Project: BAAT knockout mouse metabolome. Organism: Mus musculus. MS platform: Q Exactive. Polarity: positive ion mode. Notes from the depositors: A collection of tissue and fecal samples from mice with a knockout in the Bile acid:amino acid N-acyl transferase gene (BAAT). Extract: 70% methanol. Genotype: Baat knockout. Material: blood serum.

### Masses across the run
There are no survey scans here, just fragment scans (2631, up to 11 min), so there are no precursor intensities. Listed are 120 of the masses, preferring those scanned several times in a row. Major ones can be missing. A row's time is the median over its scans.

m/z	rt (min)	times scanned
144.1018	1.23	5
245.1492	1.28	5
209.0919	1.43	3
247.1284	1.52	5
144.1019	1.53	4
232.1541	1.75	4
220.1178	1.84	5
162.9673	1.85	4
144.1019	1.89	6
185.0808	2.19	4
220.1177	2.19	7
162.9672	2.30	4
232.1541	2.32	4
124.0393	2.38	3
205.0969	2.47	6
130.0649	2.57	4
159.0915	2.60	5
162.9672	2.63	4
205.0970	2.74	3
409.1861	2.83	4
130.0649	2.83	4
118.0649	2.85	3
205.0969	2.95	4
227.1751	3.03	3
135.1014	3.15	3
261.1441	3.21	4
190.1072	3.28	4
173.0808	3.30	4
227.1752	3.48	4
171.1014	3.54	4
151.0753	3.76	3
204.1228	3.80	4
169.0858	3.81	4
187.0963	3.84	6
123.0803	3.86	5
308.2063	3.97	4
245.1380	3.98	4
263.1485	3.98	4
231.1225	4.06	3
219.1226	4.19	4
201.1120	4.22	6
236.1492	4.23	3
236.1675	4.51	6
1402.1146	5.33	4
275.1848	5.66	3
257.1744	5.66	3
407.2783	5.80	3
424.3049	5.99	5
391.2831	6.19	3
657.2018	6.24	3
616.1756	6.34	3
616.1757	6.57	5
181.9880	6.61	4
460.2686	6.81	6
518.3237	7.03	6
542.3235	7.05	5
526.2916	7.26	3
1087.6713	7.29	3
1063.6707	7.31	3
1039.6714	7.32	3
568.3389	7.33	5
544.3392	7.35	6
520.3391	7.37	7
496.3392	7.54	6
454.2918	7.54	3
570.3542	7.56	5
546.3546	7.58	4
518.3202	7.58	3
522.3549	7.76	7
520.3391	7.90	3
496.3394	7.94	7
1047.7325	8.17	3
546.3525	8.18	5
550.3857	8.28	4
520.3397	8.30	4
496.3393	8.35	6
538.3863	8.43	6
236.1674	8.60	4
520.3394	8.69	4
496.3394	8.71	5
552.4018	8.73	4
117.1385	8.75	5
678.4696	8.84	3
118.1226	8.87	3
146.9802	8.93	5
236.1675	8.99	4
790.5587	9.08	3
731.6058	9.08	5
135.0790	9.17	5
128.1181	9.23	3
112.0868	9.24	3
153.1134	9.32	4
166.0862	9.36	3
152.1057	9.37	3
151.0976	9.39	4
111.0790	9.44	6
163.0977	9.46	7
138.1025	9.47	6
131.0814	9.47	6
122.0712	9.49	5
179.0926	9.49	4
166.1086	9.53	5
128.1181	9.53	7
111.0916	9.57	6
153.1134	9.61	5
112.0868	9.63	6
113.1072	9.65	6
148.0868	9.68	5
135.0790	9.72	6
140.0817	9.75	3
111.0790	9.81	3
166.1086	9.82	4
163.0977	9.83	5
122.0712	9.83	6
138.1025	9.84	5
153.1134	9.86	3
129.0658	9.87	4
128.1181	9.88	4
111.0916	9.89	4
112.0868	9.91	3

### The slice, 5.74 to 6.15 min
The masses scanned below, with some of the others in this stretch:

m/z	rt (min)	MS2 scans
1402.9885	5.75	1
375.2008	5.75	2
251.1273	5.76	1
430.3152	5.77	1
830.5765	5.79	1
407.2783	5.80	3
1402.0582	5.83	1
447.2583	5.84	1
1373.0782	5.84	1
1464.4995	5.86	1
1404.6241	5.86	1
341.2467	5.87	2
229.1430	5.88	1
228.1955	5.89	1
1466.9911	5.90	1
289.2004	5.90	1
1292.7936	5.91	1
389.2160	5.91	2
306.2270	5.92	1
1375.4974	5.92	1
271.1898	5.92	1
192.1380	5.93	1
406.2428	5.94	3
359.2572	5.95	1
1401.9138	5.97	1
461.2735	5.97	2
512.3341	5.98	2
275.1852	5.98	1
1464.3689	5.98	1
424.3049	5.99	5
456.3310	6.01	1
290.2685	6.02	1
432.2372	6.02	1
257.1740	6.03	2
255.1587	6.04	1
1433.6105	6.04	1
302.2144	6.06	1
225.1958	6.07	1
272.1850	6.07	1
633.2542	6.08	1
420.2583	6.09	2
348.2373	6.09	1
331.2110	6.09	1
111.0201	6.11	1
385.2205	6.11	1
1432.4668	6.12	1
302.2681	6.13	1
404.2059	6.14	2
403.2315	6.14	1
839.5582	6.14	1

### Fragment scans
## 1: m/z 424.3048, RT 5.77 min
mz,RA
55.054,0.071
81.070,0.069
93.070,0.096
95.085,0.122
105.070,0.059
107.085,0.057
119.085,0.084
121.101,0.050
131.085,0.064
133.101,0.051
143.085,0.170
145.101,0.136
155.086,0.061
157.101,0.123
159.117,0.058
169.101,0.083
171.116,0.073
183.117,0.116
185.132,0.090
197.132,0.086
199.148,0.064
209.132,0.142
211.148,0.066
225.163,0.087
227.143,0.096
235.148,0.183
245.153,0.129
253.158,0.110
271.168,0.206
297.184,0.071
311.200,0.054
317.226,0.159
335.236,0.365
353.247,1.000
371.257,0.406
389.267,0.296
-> Composition C24H42NO5+; not identified further. Likely class: Steroids and steroid derivatives.
Annotated peaks:
- 55.054 = C4H7+
- 81.070 = C6H9+
- 93.070 = C7H9+
- 95.085 = C7H11+
- 105.070 = C8H9+
- 107.085 = C8H11+
- 119.085 = C9H11+
- 121.101 = C9H13+
- 131.085 = C10H11+
- 133.101 = C10H13+
- 143.085 = C11H11+
- 145.101 = C11H13+
- 155.086 = C12H11+
- 157.101 = C12H13+
- 159.117 = C12H15+
- 169.101 = C13H13+
- 171.116 = C13H15+
- 183.117 = C14H15+
- 185.132 = C14H17+
- 197.132 = C15H17+
- 199.148 = C15H19+
- 209.132 = C16H17+
- 211.148 = C16H19+
- 225.163 = C17H21+
- 227.143 = C16H19O+
- 311.200 = C21H27O2+
- 335.236 = C24H31O+
- 353.247 = C24H33O2+
- 371.257 = C24H35O3+ (2 H2O + NH3 lost)
- 389.267 = C24H37O4+ (H2O + NH3 lost)

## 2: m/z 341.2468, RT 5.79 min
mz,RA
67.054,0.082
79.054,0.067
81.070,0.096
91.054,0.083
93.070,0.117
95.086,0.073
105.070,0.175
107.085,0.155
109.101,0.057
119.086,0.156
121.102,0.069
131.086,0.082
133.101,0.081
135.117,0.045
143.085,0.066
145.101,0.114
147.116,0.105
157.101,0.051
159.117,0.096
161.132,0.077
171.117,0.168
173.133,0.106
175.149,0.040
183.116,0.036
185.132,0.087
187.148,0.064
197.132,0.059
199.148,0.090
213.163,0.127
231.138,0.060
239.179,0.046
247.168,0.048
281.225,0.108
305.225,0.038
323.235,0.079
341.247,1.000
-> Composition C23H33O2+; not identified further. Likely class: Steroids and steroid derivatives.
Annotated peaks:
- 67.054 = C5H7+
- 79.054 = C6H7+
- 81.070 = C6H9+
- 91.054 = C7H7+
- 93.070 = C7H9+
- 95.086 = C7H11+
- 105.070 = C8H9+
- 107.085 = C8H11+
- 109.101 = C8H13+
- 119.086 = C9H11+
- 121.102 = C9H13+
- 131.086 = C10H11+
- 133.101 = C10H13+
- 135.117 = C10H15+
- 143.085 = C11H11+
- 145.101 = C11H13+
- 147.116 = C11H15+
- 157.101 = C12H13+
- 159.117 = C12H15+
- 161.132 = C12H17+
- 171.117 = C13H15+
- 173.133 = C13H17+
- 175.149 = C13H19+
- 183.116 = C14H15+
- 185.132 = C14H17+
- 187.148 = C14H19+
- 197.132 = C15H17+
- 199.148 = C15H19+
- 213.163 = C16H21+
- 231.138 = C15H19O2+
- 239.179 = C18H23+
- 247.168 = C16H23O2+ (C7H10 lost)
- 281.225 = C21H29+ (C2H4O2 lost)
- 305.225 = C23H29+ (2 H2O lost)
- 341.247 = C23H33O2+ precursor

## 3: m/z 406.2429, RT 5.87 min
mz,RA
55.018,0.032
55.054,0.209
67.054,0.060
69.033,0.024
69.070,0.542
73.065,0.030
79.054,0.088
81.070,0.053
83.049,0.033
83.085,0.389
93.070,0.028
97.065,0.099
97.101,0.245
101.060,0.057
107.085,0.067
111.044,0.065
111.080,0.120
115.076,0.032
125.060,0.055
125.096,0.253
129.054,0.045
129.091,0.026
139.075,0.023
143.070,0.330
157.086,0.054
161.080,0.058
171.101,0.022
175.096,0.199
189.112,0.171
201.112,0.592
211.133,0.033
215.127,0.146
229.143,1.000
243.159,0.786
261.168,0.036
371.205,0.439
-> Ion C19H36NO8+, likely [M+NH4]+ of C19H32O8; structure open.
Annotated peaks:
- 55.054 = C4H7+
- 67.054 = C5H7+
- 69.070 = C5H9+
- 79.054 = C6H7+
- 81.070 = C6H9+
- 83.085 = C6H11+
- 97.065 = C6H9O+
- 97.101 = C7H13+
- 101.060 = C5H9O2+
- 107.085 = C8H11+
- 111.044 = C6H7O2+
- 111.080 = C7H11O+
- 125.060 = C7H9O2+
- 125.096 = C8H13O+
- 129.054 = C6H9O3+
- 143.070 = C7H11O3+
- 157.086 = C8H13O3+
- 161.080 = C7H13O4+
- 175.096 = C8H15O4+
- 189.112 = C9H17O4+
- 201.112 = C10H17O4+
- 215.127 = C11H19O4+
- 229.143 = C12H21O4+
- 243.159 = C13H23O4+
- 371.205 = C19H31O7+ (H2O + NH3 lost)

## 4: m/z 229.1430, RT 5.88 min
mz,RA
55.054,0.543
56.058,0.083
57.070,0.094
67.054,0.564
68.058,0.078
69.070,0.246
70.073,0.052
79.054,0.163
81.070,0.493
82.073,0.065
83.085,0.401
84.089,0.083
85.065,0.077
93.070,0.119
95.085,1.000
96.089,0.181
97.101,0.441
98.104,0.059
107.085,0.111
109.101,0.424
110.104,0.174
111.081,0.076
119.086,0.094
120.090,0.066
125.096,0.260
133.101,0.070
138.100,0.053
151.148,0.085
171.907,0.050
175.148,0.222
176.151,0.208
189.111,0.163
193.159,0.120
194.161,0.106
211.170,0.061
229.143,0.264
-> Composition C12H21O4+; not identified further.
Structure candidates for C12H20O4 [M+H]+, most likely first:
- 1,5-dioxacyclotetradecane-6,14-dione, O=C1CCCCCCCC(=O)OCCCO1 6%
- 2-methyl-1,4-dioxacyclotridecane-5,13-dione, CC1COC(=O)CCCCCCCC(=O)O1 4%
- 9-oxo-9-prop-2-enoxynonanoic acid, C=CCOC(=O)CCCCCCCC(=O)O (in silico) 4%
- other 86%
Annotated peaks:
- 55.054 = C4H7+
- 57.070 = C4H9+
- 67.054 = C5H7+
- 69.070 = C5H9+
- 79.054 = C6H7+
- 81.070 = C6H9+
- 83.085 = C6H11+
- 85.065 = C5H9O+
- 93.070 = C7H9+
- 95.085 = C7H11+
- 97.101 = C7H13+
- 107.085 = C8H11+
- 109.101 = C8H13+
- 111.081 = C7H11O+
- 119.086 = C9H11+
- 125.096 = C8H13O+
- 133.101 = C10H13+
- 151.148 = C11H19+ (CH2O4 lost)
- 189.111 = C9H17O4+ (C3H4 lost)
- 229.143 = C12H21O4+ precursor

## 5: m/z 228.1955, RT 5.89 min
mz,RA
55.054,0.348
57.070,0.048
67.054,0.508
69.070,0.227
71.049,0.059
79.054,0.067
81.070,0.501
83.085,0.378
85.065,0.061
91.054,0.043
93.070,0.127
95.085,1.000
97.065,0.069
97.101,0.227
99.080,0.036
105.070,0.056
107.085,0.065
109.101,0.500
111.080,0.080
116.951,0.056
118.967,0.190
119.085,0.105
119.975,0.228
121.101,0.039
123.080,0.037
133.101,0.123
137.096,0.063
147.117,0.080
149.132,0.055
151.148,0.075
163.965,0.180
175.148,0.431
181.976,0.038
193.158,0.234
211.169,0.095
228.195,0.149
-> Composition C13H26NO2+; not identified further.
Annotated peaks:
- 55.054 = C4H7+
- 57.070 = C4H9+
- 67.054 = C5H7+
- 69.070 = C5H9+
- 71.049 = C4H7O+
- 79.054 = C6H7+
- 81.070 = C6H9+
- 83.085 = C6H11+
- 85.065 = C5H9O+
- 91.054 = C7H7+
- 93.070 = C7H9+
- 95.085 = C7H11+
- 97.065 = C6H9O+
- 97.101 = C7H13+
- 105.070 = C8H9+
- 107.085 = C8H11+
- 109.101 = C8H13+
- 111.080 = C7H11O+
- 119.085 = C9H11+
- 133.101 = C10H13+
- 147.117 = C11H15+
- 149.132 = C11H17+
- 151.148 = C11H19+ (C2H7NO2 lost)
- 175.148 = C13H19+ (2 H2O + NH3 lost)
- 193.158 = C13H21O+ (H2O + NH3 lost)
- 211.169 = C13H23O2+ (NH3 lost)
- 228.195 = C13H26NO2+ precursor

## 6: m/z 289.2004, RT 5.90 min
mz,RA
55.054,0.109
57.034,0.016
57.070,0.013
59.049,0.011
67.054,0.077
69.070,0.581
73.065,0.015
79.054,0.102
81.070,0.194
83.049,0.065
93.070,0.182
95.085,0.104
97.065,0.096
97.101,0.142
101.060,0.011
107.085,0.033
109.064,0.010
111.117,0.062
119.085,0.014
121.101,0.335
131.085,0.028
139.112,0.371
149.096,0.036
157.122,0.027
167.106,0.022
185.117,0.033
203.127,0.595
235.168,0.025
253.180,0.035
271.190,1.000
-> Tentatively neopentyl glycol sebacate, CC(C)(CO)COC(=O)CCCCCCCCC(=O)O (C15H28O5, [M+H]+).
Structure candidates for C15H28O5 [M+H]+, most likely first:
- neopentyl glycol sebacate, CC(C)(CO)COC(=O)CCCCCCCCC(=O)O 51%
- 10-(5-hydroxypentoxy)-10-oxodecanoic acid, O=C(O)CCCCCCCCC(=O)OCCCCCO 4%
- 10-(4-hydroxypentoxy)-10-oxodecanoic acid, CC(O)CCCOC(=O)CCCCCCCCC(=O)O 4%
- other 41%
Annotated peaks:
- 55.054 = C4H7+
- 67.054 = C5H7+
- 69.070 = C5H9+
- 79.054 = C6H7+
- 81.070 = C6H9+
- 83.049 = C5H7O+
- 93.070 = C7H9+
- 95.085 = C7H11+
- 97.065 = C6H9O+
- 97.101 = C7H13+
- 111.117 = C8H15+
- 121.101 = C9H13+
- 139.112 = C9H15O+
- 203.127 = C10H19O4+ (C5H10O lost)
- 271.190 = C15H27O4+ (H2O lost)

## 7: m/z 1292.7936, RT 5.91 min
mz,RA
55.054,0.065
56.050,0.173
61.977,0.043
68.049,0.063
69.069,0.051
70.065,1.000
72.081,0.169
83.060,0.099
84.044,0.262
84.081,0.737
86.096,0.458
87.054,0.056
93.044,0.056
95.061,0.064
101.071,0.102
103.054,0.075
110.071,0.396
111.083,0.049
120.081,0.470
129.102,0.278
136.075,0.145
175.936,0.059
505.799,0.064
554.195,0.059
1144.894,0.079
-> Low-mass fragments fit 129.102 C6H13N2O+, 120.081 C8H10N+, 110.071 C5H8N3+, 103.054 C8H7+, 101.071 C4H9N2O+, 95.061 C5H7N2+, 93.044 C5H5N2+, 86.096 C5H12N+, 84.081 C5H10N+, 84.044 C4H6NO+, 83.060 C4H7N2+, 72.081 C4H10N+, 70.065 C4H8N+, 69.069 C5H9+, 68.049 C4H6N+, 56.050 C3H6N+, 55.054 C4H7+. Commonly read as 120.081 (phenylalanine immonium), 110.071 (histidine immonium), 86.096 (leucine or isoleucine immonium), though other structures fit.

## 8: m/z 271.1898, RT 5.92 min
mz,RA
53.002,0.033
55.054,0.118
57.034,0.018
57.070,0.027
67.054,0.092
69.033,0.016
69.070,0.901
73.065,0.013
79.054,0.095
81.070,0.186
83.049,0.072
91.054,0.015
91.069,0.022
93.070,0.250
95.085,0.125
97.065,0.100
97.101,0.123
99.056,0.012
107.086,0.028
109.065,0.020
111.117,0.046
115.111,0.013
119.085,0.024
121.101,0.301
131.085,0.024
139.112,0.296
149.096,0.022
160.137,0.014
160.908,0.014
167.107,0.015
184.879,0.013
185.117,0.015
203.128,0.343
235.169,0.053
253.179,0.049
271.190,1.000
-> Elutes with scan 6, and the two masses fit one molecule, C15H28O5, as [M+H]+ there and [M+H-H2O]+ here. So this ion is probably C15H27O4+.
Annotated peaks:
- 55.054 = C4H7+
- 67.054 = C5H7+
- 69.070 = C5H9+
- 79.054 = C6H7+
- 81.070 = C6H9+
- 83.049 = C5H7O+
- 93.070 = C7H9+
- 95.085 = C7H11+
- 97.065 = C6H9O+
- 97.101 = C7H13+
- 111.117 = C8H15+
- 121.101 = C9H13+
- 139.112 = C9H15O+
- 203.128 = C10H19O4+ (C5H8 lost)
- 235.169 = C15H23O2+ (2 H2O lost)
- 253.179 = C15H25O3+ (H2O lost)
- 271.190 = C15H27O4+ precursor

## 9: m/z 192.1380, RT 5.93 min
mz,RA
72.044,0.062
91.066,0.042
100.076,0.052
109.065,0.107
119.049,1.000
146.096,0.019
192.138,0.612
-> Composition C12H18NO+; not identified further. Likely class: Benzene and substituted derivatives.
Annotated peaks:
- 72.044 = C3H6NO+
- 100.076 = C5H10NO+ (C7H8 lost)
- 109.065 = C7H9O+ (C5H9N lost)
- 119.049 = C8H7O+ (C4H11N lost)
- 192.138 = C12H18NO+ precursor

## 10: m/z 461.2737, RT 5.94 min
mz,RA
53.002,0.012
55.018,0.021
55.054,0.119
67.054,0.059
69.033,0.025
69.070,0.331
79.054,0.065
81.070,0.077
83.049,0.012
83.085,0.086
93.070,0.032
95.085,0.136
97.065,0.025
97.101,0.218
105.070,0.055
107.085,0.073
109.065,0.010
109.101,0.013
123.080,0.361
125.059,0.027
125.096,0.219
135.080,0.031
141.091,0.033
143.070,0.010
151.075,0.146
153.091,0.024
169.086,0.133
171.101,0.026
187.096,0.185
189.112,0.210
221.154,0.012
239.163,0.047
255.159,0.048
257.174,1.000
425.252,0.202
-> Ion C23H41O9+, likely [M+H]+ of C23H40O9; structure open.
Annotated peaks:
- 55.054 = C4H7+
- 67.054 = C5H7+
- 69.070 = C5H9+
- 79.054 = C6H7+
- 81.070 = C6H9+
- 83.085 = C6H11+
- 95.085 = C7H11+
- 97.101 = C7H13+
- 105.070 = C8H9+
- 107.085 = C8H11+
- 123.080 = C8H11O+
- 125.096 = C8H13O+
- 151.075 = C9H11O2+
- 169.086 = C9H13O3+
- 187.096 = C9H15O4+
- 189.112 = C9H17O4+
- 239.163 = C14H23O3+
- 255.159 = C14H23O4+
- 257.174 = C14H25O4+
- 425.252 = C23H37O7+ (2 H2O lost)

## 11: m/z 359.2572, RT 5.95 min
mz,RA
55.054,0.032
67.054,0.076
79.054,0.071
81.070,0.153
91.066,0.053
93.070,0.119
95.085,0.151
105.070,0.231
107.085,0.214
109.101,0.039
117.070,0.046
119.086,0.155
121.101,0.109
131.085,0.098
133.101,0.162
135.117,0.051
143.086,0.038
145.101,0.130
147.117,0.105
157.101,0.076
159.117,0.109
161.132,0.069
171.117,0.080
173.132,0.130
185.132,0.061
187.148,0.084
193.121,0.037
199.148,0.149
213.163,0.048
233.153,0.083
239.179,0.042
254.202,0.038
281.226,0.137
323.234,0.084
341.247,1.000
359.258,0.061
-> Composition C23H35O3+; not identified further.
Annotated peaks:
- 67.054 = C5H7+
- 79.054 = C6H7+
- 81.070 = C6H9+
- 93.070 = C7H9+
- 95.085 = C7H11+
- 105.070 = C8H9+
- 107.085 = C8H11+
- 117.070 = C9H9+
- 119.086 = C9H11+
- 121.101 = C9H13+
- 131.085 = C10H11+
- 133.101 = C10H13+
- 135.117 = C10H15+
- 145.101 = C11H13+
- 147.117 = C11H15+
- 157.101 = C12H13+
- 159.117 = C12H15+
- 161.132 = C12H17+
- 171.117 = C13H15+
- 173.132 = C13H17+
- 185.132 = C14H17+
- 187.148 = C14H19+
- 199.148 = C15H19+
- 213.163 = C16H21+
- 233.153 = C15H21O2+
- 239.179 = C18H23+
- 281.226 = C21H29+ (C2H6O3 lost)
- 341.247 = C23H33O2+ (H2O lost)
- 359.258 = C23H35O3+ precursor

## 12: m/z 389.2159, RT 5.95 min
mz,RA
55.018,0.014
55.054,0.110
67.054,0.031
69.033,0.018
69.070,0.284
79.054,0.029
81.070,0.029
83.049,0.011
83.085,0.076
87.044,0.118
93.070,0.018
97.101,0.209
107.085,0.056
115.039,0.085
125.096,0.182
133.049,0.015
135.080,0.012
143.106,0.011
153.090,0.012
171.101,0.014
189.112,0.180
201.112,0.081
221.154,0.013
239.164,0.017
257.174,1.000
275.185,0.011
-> Appears at about the same time as scan 3, and together they fit one molecule, C19H32O8, as [M+NH4]+ there and [M+H]+ here. So this ion is probably C19H33O8+.
Structure candidates for C19H32O8 [M+H]+, most likely first:
- CC(C)(COC(=O)CCCCCCCC(=O)O)COC(=O)CCCC(=O)O (in silico) 21%
- other 79%
Annotated peaks:
- 55.054 = C4H7+
- 69.070 = C5H9+
- 83.085 = C6H11+
- 87.044 = C4H7O2+
- 97.101 = C7H13+
- 107.085 = C8H11+
- 115.039 = C5H7O3+
- 125.096 = C8H13O+
- 189.112 = C9H17O4+
- 201.112 = C10H17O4+
- 257.174 = C14H25O4+

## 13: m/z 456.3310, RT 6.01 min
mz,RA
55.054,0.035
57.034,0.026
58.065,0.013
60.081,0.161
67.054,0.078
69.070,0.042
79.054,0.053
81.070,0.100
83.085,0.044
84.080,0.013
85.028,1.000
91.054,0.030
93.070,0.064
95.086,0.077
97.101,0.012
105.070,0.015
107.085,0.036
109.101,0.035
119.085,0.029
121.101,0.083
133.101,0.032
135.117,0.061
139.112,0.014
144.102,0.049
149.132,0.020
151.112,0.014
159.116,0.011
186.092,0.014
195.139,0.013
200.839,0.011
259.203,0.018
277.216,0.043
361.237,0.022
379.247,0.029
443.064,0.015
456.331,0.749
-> Fragments are those of a acylcarnitine. Mass fits CAR 18:2;O2, C25H45NO6, as [M+H]+.
Annotated peaks:
- 60.081 = C3H10N+
- 67.054 = C5H7+
- 69.070 = C5H9+
- 79.054 = C6H7+
- 81.070 = C6H9+
- 83.085 = C6H11+
- 85.028 = C4H5O2+
- 93.070 = C7H9+
- 95.086 = C7H11+
- 121.101 = C9H13+
- 135.117 = C10H15+
- 144.102 = C7H14NO2+
- 277.216 = C18H29O2+
- 456.331 = C25H46NO6+ precursor

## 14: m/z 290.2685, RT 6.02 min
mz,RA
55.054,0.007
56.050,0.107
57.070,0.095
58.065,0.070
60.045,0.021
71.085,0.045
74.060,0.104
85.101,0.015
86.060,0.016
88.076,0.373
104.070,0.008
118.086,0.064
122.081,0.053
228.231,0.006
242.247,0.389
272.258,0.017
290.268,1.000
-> Composition C16H36NO3+; not identified further. Likely class: Organonitrogen compounds.
Annotated peaks:
- 56.050 = C3H6N+
- 57.070 = C4H9+
- 58.065 = C3H8N+
- 60.045 = C2H6NO+
- 71.085 = C5H11+
- 74.060 = C3H8NO+
- 86.060 = C4H8NO+
- 88.076 = C4H10NO+
- 118.086 = C5H12NO2+
- 122.081 = C4H12NO3+
- 242.247 = C15H32NO+ (CH4O2 lost)
- 272.258 = C16H34NO2+ (H2O lost)
- 290.268 = C16H36NO3+ precursor

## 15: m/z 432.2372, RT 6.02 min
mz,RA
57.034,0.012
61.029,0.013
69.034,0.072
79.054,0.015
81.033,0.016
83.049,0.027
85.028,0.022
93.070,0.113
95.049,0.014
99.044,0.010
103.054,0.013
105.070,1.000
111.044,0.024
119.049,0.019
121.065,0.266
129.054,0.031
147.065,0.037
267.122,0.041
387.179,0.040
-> Ion formula probably C24H34NO6+.
Annotated peaks:
- 69.034 = C4H5O+
- 93.070 = C7H9+
- 105.070 = C8H9+
- 121.065 = C8H9O+
- 267.122 = C14H19O5+

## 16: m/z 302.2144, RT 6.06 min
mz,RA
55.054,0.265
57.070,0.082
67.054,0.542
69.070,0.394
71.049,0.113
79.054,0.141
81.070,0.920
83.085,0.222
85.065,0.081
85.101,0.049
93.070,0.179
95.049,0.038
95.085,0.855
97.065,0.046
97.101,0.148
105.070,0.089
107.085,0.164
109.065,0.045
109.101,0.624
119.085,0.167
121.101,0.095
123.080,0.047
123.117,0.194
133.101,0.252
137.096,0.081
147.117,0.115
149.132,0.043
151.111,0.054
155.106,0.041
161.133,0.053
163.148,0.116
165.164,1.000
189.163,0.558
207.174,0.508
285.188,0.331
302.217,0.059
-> Ion formula probably C16H32NO2S+.
Annotated peaks:
- 55.054 = C4H7+
- 57.070 = C4H9+
- 67.054 = C5H7+
- 69.070 = C5H9+
- 71.049 = C4H7O+
- 79.054 = C6H7+
- 81.070 = C6H9+
- 83.085 = C6H11+
- 85.065 = C5H9O+
- 85.101 = C6H13+
- 93.070 = C7H9+
- 95.085 = C7H11+
- 97.065 = C6H9O+
- 97.101 = C7H13+
- 105.070 = C8H9+
- 107.085 = C8H11+
- 109.065 = C7H9O+
- 109.101 = C8H13+
- 119.085 = C9H11+
- 121.101 = C9H13+
- 123.080 = C8H11O+
- 123.117 = C9H15+
- 133.101 = C10H13+
- 137.096 = C9H13O+
- 147.117 = C11H15+
- 149.132 = C11H17+
- 151.111 = C10H15O+
- 155.106 = C9H15O2+
- 161.133 = C12H17+
- 163.148 = C12H19+
- 165.164 = C12H21+
- 189.163 = C14H21+
- 207.174 = C14H23O+
- 285.188 = C16H29O2S+ (NH3 lost)
- 302.217 = C16H32NO2S+ precursor

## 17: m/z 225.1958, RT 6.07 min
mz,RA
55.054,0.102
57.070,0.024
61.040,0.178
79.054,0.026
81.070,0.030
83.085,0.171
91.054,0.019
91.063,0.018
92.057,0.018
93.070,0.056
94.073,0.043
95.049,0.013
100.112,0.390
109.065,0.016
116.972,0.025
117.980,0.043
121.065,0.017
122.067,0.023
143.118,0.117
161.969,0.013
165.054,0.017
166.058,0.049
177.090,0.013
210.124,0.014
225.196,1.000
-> C13H24N2O, seen as [M+H]+; assigned to Dicyclohexylurea, O=C(NC1CCCCC1)NC1CCCCC1.
Structure candidates for C13H24N2O [M+H]+, most likely first:
- Dicyclohexylurea, O=C(NC1CCCCC1)NC1CCCCC1 98%
- other 2%
Annotated peaks:
- 55.054 = C4H7+
- 57.070 = C4H9+
- 79.054 = C6H7+
- 81.070 = C6H9+
- 83.085 = C6H11+ (*C1CCCCC1)
- 91.054 = C7H7+
- 93.070 = C7H9+
- 100.112 = C6H14N+ (*NC1CCCCC1)
- 121.065 = C8H9O+
- 143.118 = C7H15N2O+ (*NC(=O)NC1CCCCC1)
- 225.196 = C13H25N2O+ precursor

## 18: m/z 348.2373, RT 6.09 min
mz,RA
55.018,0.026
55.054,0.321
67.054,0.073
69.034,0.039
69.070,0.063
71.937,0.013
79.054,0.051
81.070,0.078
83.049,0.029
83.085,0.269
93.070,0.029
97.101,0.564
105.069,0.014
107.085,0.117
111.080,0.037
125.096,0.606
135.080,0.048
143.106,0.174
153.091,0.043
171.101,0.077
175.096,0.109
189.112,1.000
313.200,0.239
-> Composition C17H34NO6+; not identified further. Likely class: Fatty Acyls.
Annotated peaks:
- 55.054 = C4H7+
- 67.054 = C5H7+
- 69.070 = C5H9+
- 79.054 = C6H7+
- 81.070 = C6H9+
- 83.085 = C6H11+
- 97.101 = C7H13+
- 107.085 = C8H11+
- 125.096 = C8H13O+
- 135.080 = C9H11O+
- 143.106 = C8H15O2+
- 153.091 = C9H13O2+
- 171.101 = C9H15O3+
- 175.096 = C8H15O4+
- 189.112 = C9H17O4+
- 313.200 = C17H29O5+ (H2O + NH3 lost)

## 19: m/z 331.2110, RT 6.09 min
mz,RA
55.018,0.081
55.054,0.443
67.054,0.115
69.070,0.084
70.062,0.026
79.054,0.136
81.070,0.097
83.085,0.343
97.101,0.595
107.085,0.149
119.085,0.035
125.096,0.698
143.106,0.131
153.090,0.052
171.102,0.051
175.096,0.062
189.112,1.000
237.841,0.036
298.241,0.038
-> Ion C17H31O6+, likely [M+H]+ of C17H30O6; structure open.
Structure candidates for C17H30O6 [M+H]+, most likely first:
- O=C(O)CCCCCCCOC(=O)CCCCCCCC(=O)O (in silico) 10%
- other 90%
Annotated peaks:
- 55.018 = C3H3O+
- 55.054 = C4H7+
- 67.054 = C5H7+
- 69.070 = C5H9+
- 79.054 = C6H7+
- 81.070 = C6H9+
- 83.085 = C6H11+
- 97.101 = C7H13+
- 107.085 = C8H11+
- 125.096 = C8H13O+
- 143.106 = C8H15O2+
- 153.090 = C9H13O2+
- 171.102 = C9H15O3+
- 175.096 = C8H15O4+
- 189.112 = C9H17O4+

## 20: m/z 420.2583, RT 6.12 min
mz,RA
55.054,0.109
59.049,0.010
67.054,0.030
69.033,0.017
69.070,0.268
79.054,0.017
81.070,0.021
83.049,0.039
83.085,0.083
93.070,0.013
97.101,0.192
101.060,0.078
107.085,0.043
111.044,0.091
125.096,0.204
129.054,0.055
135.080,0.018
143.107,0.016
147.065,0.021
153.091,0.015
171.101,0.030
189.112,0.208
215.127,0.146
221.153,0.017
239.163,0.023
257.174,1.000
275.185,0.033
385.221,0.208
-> Ion C20H38NO8+, likely [M+NH4]+ of C20H34O8; structure open.
Structure candidates for C20H34O8 [M+NH4]+, most likely first:
- CC(C)(COC(=O)CCCCCCCC(=O)O)COC(=O)CCCCC(=O)O (in silico) 21%
- other 79%
Annotated peaks:
- 55.054 = C4H7+
- 69.070 = C5H9+
- 83.085 = C6H11+
- 97.101 = C7H13+
- 101.060 = C5H9O2+
- 107.085 = C8H11+
- 111.044 = C6H7O2+
- 125.096 = C8H13O+
- 129.054 = C6H9O3+
- 189.112 = C9H17O4+
- 215.127 = C11H19O4+
- 257.174 = C14H25O4+
- 385.221 = C20H33O7+ (H2O + NH3 lost)

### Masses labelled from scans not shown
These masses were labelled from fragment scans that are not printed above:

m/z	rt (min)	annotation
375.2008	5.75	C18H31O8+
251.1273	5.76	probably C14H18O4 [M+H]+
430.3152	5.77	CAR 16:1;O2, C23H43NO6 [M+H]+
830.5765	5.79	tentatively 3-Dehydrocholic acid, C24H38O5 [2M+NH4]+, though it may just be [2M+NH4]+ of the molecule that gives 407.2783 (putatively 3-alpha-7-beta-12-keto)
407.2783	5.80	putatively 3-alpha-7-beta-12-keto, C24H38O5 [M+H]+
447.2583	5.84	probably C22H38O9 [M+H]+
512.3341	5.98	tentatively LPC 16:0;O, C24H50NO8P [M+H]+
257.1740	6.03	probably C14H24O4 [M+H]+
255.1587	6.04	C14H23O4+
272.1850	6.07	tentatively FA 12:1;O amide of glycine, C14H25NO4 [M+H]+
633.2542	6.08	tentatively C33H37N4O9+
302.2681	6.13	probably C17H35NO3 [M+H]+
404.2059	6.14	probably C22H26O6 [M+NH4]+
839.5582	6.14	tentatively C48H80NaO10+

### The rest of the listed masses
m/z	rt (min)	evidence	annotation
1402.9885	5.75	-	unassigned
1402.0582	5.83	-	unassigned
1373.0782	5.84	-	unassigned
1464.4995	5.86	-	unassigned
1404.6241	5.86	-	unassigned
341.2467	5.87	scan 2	C23H33O2+
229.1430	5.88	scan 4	C12H21O4+
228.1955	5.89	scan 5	C13H26NO2+
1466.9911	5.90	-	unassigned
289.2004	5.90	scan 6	tentatively neopentyl glycol sebacate, C15H28O5 [M+H]+, usually a lab contaminant
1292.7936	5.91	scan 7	unassigned
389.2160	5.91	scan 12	probably C19H32O8 [M+H]+
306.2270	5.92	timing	probably [M+NH4]+ of the molecule that gives 289.2004 (tentatively neopentyl glycol sebacate), usually a lab contaminant
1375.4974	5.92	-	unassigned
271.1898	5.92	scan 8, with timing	probably [M+H-H2O]+ of the molecule that gives 289.2004 (tentatively neopentyl glycol sebacate), usually a lab contaminant
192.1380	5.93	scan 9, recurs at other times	C12H18NO+ (perhaps background, or a peak's tail)
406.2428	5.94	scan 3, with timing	probably [M+NH4]+ of the molecule that gives 389.2160 (C19H32O8)
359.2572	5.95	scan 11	C23H35O3+
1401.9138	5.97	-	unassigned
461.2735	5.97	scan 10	probably C23H40O9 [M+H]+
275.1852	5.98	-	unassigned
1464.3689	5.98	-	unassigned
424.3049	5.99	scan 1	C24H42NO5+
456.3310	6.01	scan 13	CAR 18:2;O2, C25H45NO6 [M+H]+
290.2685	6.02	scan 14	C16H36NO3+
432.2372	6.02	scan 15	tentatively C24H34NO6+
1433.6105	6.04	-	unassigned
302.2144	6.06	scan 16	tentatively C16H32NO2S+
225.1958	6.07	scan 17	Dicyclohexylurea, C13H24N2O [M+H]+, usually a lab contaminant
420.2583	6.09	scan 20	probably C20H34O8 [M+NH4]+
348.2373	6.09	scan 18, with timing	probably [M+NH4]+ of the molecule that gives 331.2110 (C17H30O6)
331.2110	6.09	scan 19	probably C17H30O6 [M+H]+
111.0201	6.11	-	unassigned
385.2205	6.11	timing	probably [M+H-H2O]+ of the molecule that gives 420.2583 (C20H34O8)
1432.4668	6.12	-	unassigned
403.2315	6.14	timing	probably [M+H]+ of the molecule that gives 420.2583 (C20H34O8)

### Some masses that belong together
- At 5.90 min, 3 masses probably come from one molecule, tentatively neopentyl glycol sebacate (C15H28O5), usually a lab contaminant: 289.2004 [M+H]+, 306.2270 [M+NH4]+ and 271.1898 [M+H-H2O]+.
- At 5.91 min, 2 masses probably come from one molecule, C19H32O8: 389.2160 [M+H]+ and 406.2428 [M+NH4]+.
- At 6.09 min, 3 masses probably come from one molecule, C20H34O8: 420.2583 [M+NH4]+, 403.2315 [M+H]+ and 385.2205 [M+H-H2O]+.
- At 6.09 min, 2 masses probably come from one molecule, C17H30O6: 331.2110 [M+H]+ and 348.2373 [M+NH4]+.